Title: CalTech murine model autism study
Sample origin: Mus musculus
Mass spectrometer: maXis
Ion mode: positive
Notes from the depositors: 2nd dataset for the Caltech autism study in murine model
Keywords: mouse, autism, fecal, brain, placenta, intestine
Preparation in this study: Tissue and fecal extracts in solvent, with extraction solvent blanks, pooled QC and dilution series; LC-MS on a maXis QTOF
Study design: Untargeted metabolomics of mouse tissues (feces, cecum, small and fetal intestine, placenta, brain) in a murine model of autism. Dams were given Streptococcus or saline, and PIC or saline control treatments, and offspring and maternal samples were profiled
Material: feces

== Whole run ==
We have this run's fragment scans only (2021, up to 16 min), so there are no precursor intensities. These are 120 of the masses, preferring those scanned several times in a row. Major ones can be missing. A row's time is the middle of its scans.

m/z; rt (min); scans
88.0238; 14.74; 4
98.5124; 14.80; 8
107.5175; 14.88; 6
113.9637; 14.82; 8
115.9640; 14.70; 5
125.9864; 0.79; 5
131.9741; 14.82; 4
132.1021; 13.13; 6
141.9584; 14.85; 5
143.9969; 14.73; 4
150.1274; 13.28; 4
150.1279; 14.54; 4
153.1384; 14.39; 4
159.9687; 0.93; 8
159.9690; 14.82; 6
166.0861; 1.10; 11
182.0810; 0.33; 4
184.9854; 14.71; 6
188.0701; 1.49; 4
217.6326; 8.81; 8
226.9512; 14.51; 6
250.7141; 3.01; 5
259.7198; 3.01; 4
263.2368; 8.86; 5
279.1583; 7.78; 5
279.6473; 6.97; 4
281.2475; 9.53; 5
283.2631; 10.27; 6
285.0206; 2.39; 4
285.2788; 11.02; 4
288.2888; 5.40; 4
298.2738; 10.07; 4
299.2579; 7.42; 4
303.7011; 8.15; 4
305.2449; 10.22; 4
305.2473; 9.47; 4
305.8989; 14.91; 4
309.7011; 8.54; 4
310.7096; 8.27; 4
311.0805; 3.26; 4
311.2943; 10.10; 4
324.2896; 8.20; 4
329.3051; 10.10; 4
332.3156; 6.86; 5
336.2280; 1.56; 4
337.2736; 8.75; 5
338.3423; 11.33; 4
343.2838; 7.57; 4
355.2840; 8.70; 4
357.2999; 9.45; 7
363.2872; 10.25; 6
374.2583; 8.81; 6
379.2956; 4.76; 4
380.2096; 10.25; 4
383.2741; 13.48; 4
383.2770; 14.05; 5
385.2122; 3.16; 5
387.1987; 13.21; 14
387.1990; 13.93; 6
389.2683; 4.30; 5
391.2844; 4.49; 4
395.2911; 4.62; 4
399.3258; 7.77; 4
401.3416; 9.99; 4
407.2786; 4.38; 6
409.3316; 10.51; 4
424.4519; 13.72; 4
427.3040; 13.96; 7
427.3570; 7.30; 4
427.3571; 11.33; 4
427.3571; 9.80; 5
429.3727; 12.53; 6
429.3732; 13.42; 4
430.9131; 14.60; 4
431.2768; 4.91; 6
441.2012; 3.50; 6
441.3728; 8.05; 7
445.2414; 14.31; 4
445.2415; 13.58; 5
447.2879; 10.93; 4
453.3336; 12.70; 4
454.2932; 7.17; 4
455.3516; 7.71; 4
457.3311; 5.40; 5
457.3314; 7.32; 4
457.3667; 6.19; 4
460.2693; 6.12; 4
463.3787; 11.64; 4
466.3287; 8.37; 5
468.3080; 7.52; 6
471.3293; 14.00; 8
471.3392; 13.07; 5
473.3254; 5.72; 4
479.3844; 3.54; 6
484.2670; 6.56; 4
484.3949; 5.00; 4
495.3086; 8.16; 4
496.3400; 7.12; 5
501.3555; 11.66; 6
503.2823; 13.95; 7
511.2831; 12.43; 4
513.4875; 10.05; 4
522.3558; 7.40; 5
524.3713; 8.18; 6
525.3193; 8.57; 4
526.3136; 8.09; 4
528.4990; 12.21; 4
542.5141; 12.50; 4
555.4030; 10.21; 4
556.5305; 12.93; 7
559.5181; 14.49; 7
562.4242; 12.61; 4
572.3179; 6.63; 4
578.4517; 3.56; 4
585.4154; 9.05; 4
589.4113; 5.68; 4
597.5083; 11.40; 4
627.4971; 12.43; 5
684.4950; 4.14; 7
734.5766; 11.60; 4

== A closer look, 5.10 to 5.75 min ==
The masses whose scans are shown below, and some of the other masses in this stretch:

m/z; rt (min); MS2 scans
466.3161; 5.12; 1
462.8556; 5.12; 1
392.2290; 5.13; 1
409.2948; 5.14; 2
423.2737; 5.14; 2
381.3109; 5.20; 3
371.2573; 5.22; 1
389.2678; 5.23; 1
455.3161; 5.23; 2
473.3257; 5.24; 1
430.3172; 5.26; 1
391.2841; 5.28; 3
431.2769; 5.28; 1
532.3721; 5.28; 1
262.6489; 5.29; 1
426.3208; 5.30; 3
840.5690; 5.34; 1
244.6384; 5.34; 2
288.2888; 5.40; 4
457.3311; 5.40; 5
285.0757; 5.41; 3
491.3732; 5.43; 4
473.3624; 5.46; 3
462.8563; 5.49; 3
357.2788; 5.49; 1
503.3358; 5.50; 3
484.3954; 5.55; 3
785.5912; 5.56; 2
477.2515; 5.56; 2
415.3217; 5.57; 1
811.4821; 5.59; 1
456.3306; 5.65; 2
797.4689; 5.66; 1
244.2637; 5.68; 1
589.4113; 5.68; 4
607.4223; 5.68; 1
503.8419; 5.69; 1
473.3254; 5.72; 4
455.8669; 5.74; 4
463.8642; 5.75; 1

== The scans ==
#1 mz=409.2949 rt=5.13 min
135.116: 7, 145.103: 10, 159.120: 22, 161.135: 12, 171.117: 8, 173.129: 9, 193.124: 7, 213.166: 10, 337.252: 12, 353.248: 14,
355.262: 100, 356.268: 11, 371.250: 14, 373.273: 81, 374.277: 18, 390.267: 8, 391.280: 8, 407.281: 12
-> [M+H]+ of C24H40O5; probably Muricholic acid, CC(CCC(=O)O)C1CCC2C3C(O)C(O)C4CC(O)CCC4(C)C3CCC12C or a near isomer. (p = 0.78).
Ranked candidates for C24H40O5 [M+H]+: Muricholic acid, CC(CCC(=O)O)C1CCC2C3C(O)C(O)C4CC(O)CCC4(C)C3CCC12C, p=0.17; 3alpha,11beta,12beta-Trihydroxy-5beta-cholan-24-oic Acid, CC(CCC(=O)O)C1CCC2C3CCC4CC(O)CCC4(C)C3C(O)C(O)C12C, p=0.04; 3beta,5alpha,6beta-Trihydroxycholan-24-oic Acid, CC(CCC(=O)O)C1CCC2C3CC(O)C4(O)CC(O)CCC4(C)C3CCC12C, p=0.03; other, p=0.76
Peak assignments: 135.116: C10H15+; 171.117: C13H15+; 337.252: C24H33O+; 355.262: C24H35O2+ (loss of 3 H2O); 373.273: C24H37O3+ (loss of 2 H2O); 391.280: C24H39O4+ (loss of H2O)

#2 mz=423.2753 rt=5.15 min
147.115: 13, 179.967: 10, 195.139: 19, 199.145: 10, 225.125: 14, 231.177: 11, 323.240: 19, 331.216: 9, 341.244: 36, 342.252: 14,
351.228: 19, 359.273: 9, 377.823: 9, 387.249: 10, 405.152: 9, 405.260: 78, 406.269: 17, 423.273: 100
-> Best ion formula, uncertain: C24H39O6+. A better scan would help confirm this.

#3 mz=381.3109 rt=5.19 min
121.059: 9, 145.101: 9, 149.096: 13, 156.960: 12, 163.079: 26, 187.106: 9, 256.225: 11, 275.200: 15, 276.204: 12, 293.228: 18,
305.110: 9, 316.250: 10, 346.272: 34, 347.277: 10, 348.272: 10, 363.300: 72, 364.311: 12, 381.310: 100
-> Best ion formula, uncertain: C22H41N2O3+.

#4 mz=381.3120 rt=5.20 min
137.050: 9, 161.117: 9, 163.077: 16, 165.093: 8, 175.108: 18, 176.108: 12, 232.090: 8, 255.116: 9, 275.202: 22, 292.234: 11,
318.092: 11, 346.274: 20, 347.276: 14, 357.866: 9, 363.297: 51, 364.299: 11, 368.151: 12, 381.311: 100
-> Best ion formula, uncertain: C22H41N2O3+. A better scan would help confirm this.

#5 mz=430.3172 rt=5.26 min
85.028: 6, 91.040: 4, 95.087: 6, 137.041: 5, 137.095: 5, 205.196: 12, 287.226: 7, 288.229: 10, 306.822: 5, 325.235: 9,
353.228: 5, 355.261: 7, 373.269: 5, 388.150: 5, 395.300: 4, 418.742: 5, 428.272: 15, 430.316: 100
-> Ion formula C23H44NO6+; adduct and structure open. A better scan would help confirm this.

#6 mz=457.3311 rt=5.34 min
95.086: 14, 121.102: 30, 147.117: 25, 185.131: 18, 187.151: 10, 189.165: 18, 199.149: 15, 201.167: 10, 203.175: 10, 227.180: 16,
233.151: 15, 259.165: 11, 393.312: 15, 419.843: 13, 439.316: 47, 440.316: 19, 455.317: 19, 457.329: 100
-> Best ion formula, uncertain: C29H45O4+.

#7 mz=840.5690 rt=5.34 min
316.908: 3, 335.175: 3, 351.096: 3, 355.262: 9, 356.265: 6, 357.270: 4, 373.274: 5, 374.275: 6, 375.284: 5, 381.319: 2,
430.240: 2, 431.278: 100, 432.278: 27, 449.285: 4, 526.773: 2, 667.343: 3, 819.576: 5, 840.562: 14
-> Best ion formula, uncertain: C48H80NaO10+. The selected precursor is its M+1 isotope peak. (p = 0.71)

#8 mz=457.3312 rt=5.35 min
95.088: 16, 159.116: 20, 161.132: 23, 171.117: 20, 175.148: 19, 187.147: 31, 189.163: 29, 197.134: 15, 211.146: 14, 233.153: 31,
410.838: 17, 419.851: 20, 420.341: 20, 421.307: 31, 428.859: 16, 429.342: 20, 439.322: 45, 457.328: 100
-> Ion formula C29H45O4+; adduct and structure open.

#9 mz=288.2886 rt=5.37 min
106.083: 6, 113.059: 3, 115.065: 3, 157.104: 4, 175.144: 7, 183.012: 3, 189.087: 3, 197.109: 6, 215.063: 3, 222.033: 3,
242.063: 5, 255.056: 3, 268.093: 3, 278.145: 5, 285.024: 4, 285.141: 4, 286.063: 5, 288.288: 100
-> Ion formula C17H38NO2+; adduct and structure open. A better scan would help confirm this.

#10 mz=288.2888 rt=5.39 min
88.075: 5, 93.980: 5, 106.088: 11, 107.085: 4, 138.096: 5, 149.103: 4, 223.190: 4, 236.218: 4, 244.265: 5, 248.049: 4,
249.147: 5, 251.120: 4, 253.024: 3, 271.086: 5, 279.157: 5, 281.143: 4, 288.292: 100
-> Ion formula C17H38NO2+; adduct and structure open.

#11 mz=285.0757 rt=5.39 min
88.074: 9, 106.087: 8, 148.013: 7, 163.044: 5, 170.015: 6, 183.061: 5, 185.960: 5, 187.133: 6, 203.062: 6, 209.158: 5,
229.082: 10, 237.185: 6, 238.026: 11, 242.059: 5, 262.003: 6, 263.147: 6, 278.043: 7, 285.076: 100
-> Best ion formula, uncertain: C16H13O5+. A better scan would help confirm this.

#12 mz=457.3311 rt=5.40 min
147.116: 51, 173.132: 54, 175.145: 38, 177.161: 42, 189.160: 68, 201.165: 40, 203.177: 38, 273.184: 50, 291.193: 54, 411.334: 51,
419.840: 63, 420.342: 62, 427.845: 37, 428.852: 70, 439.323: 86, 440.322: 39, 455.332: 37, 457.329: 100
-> Best ion formula, uncertain: C29H45O4+. Some main peaks are unassigned, so the spectrum may be mixed.

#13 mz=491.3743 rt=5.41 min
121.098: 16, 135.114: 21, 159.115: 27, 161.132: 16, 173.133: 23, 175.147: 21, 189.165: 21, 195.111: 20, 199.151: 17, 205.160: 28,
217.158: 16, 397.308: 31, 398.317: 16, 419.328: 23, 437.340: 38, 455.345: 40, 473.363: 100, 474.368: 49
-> Ion C30H51O5+, likely [M+H]+ of C30H50O5; structure open. (p = 0.84).
Peak assignments: 161.132: C12H17+; 173.133: C13H17+; 175.147: C13H19+; 205.160: C14H21O+; 217.158: C15H21O+; 397.308: C27H41O2+; 419.328: C30H43O+; 437.340: C30H45O2+ (loss of 3 H2O); 473.363: C30H49O4+ (loss of H2O)

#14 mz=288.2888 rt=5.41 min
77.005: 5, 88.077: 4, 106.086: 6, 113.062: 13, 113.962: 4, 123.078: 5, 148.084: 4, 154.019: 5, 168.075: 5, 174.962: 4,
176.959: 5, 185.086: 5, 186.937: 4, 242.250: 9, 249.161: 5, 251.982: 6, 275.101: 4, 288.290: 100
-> Ion formula C17H38NO2+; adduct and structure open.

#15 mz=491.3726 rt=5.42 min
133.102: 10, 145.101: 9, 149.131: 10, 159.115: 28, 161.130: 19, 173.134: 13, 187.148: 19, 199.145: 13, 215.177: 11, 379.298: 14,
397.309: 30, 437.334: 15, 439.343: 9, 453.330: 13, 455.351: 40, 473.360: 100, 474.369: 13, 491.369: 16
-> Ion C30H51O5+, likely [M+H]+ of C30H50O5; structure open. (p = 0.85).
Peak assignments: 133.102: C10H13+; 145.101: C11H13+; 149.131: C11H17+; 159.115: C12H15+; 187.148: C14H19+; 379.298: C27H39O+; 397.309: C27H41O2+; 439.343: C26H47O5+ (loss of C4H4); 455.351: C30H47O3+ (loss of 2 H2O); 473.360: C30H49O4+ (loss of H2O); 491.369: precursor

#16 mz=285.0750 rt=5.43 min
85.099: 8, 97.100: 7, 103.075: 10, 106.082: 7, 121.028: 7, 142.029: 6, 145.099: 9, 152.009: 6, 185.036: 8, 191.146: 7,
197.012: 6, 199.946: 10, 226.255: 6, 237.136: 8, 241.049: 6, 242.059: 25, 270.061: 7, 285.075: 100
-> Ion C16H13O5+, likely [M+H]+ of C16H12O5; structure open.

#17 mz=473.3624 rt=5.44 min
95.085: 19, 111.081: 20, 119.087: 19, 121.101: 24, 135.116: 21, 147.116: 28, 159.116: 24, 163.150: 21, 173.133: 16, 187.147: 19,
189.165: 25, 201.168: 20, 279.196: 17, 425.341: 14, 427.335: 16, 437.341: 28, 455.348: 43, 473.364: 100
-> Ion C30H49O4+, likely [M+H]+ of C30H48O4; structure open. (p = 0.84).
Peak assignments: 95.085: C7H11+; 111.081: C7H11O+; 121.101: C9H13+; 135.116: C10H15+; 147.116: C11H15+; 159.116: C12H15+; 173.133: C13H17+; 187.147: C14H19+; 279.196: C17H27O3+; 425.341: C29H45O2+ (loss of CH4O2); 437.341: C30H45O2+ (loss of 2 H2O); 455.348: C30H47O3+ (loss of H2O); 473.364: precursor

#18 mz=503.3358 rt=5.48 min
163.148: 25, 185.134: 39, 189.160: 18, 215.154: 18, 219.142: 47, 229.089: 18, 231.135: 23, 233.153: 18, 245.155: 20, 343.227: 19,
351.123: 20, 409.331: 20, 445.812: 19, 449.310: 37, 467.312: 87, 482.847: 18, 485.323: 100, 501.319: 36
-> Ion formula C30H47O6+; adduct and structure open.

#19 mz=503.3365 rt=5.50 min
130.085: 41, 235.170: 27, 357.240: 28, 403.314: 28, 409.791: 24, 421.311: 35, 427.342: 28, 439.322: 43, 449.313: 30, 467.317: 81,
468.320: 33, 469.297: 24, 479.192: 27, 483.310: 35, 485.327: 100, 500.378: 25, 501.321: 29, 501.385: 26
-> Ion formula C30H47O6+; adduct and structure open. Some main peaks are unassigned, so the spectrum may be mixed.

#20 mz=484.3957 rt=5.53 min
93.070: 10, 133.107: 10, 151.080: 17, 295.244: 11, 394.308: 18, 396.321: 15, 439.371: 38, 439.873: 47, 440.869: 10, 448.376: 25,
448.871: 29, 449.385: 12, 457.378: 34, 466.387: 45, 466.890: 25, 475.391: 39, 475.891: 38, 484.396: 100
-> Losses from the precursor: H2O to 466.387, 2 H2O to 448.376. Fragments with one fitting formula: 93.070 C7H9+.

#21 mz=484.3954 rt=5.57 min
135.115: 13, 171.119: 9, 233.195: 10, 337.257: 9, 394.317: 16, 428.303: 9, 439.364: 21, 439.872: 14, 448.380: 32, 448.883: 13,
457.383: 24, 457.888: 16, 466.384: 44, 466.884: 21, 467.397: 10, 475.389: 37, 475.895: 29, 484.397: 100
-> Losses from the precursor: H2O to 466.384, HCN to 457.383.

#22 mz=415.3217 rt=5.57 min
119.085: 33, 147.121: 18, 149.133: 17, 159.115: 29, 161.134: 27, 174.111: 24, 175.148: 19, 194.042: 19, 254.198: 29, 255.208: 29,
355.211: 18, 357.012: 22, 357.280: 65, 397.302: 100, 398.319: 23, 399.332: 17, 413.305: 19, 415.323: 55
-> Best ion formula, uncertain: C27H43O3+. Some main peaks are unassigned, so the spectrum may be mixed.

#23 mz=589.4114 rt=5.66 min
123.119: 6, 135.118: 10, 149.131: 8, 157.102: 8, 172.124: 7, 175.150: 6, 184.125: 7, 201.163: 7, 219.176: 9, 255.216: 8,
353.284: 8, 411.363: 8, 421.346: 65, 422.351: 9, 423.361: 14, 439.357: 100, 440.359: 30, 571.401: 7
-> Ion C35H57O7+, likely [M+H]+ of C35H56O7; structure open. (p = 0.71).
Peak assignments: 157.102: C12H13+; 201.163: C15H21+; 353.284: C25H37O+; 411.363: C29H47O+; 421.346: C30H45O+; 423.361: C30H47O+; 439.357: C30H47O2+; 571.401: C35H55O6+ (loss of H2O)

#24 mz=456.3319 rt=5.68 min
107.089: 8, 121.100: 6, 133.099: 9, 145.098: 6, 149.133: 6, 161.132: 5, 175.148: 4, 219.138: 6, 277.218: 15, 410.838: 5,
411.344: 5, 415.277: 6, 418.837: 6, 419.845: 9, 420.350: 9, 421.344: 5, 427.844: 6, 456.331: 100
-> Best ion formula, uncertain: C25H46NO6+.

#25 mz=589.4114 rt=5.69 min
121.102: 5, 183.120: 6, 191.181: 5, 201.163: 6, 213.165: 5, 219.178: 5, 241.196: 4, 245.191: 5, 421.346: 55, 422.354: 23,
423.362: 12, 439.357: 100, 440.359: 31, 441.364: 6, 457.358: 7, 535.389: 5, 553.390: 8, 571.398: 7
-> Ion C35H57O7+, likely [M+H]+ of C35H56O7; structure open. (p = 0.73).
Peak assignments: 121.102: C9H13+; 201.163: C15H21+; 213.165: C16H21+; 241.196: C18H25+; 245.191: C17H25O+; 421.346: C30H45O+; 423.362: C30H47O+; 439.357: C30H47O2+; 553.390: C35H53O5+ (loss of 2 H2O); 571.398: C35H55O6+ (loss of H2O)

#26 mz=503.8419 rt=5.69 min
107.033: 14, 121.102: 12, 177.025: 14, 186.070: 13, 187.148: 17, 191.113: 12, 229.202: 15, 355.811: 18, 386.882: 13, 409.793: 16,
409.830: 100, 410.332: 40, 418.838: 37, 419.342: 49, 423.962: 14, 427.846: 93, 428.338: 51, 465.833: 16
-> Fragments with one fitting formula: 121.102 C9H13+, 107.033 C3H7O4+.

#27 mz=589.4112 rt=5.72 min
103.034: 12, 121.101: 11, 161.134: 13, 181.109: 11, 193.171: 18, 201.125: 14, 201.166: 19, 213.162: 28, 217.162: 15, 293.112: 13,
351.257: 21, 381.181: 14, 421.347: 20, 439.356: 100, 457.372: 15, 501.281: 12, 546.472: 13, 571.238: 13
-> Best ion formula, uncertain: C35H57O7+.

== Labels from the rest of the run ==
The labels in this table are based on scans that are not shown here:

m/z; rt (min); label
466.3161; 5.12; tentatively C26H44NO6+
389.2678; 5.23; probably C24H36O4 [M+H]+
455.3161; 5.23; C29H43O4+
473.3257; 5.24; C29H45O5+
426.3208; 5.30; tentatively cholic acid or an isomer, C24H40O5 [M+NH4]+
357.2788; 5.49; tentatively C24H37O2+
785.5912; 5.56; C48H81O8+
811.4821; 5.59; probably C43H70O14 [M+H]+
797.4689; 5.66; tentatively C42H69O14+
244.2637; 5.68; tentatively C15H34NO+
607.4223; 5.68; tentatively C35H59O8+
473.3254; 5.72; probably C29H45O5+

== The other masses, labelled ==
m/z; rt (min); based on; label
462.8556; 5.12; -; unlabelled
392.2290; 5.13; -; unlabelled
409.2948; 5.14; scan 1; likely Muricholic acid or an isomer, C24H40O5 [M+H]+
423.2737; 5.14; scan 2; tentatively C24H39O6+
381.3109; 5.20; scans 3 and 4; tentatively C22H41N2O3+
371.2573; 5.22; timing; probably [M+H-H2O]+ of the molecule that gives 389.2678 (C24H36O4)
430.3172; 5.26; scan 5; probably C23H44NO6+
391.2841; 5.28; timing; probably [M+H-H2O]+ of the molecule that gives 426.3208 (tentatively cholic acid or an isomer)
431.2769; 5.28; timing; probably [M+Na]+ of the molecule that gives 426.3208 (tentatively cholic acid or an isomer)
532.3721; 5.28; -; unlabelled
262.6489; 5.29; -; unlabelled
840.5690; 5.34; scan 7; perhaps an isotope peak of C48H80NaO10+
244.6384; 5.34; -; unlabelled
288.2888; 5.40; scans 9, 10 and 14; probably C17H38NO2+
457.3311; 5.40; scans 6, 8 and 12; tentatively C29H45O4+
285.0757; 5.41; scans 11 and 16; probably C16H12O5 [M+H]+
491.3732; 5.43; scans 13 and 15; probably C30H50O5 [M+H]+
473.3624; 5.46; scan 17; probably C30H48O4 [M+H]+
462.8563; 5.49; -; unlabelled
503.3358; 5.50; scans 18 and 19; probably C30H47O6+
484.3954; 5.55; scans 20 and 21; unlabelled
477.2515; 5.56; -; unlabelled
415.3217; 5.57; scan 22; tentatively C27H43O3+ (the spectrum may be mixed)
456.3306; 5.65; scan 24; tentatively C25H46NO6+
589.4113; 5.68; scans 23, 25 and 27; probably C35H56O7 [M+H]+
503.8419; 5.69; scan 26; unlabelled
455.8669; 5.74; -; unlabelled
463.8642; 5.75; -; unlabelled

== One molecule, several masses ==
- At 5.23 min, 2 masses probably come from one molecule, C24H36O4: 389.2678 [M+H]+ and 371.2573 [M+H-H2O]+.
- At 5.30 min, 3 masses probably come from one molecule, tentatively cholic acid or an isomer (C24H40O5): 426.3208 [M+NH4]+, 431.2769 [M+Na]+ and 391.2841 [M+H-H2O]+.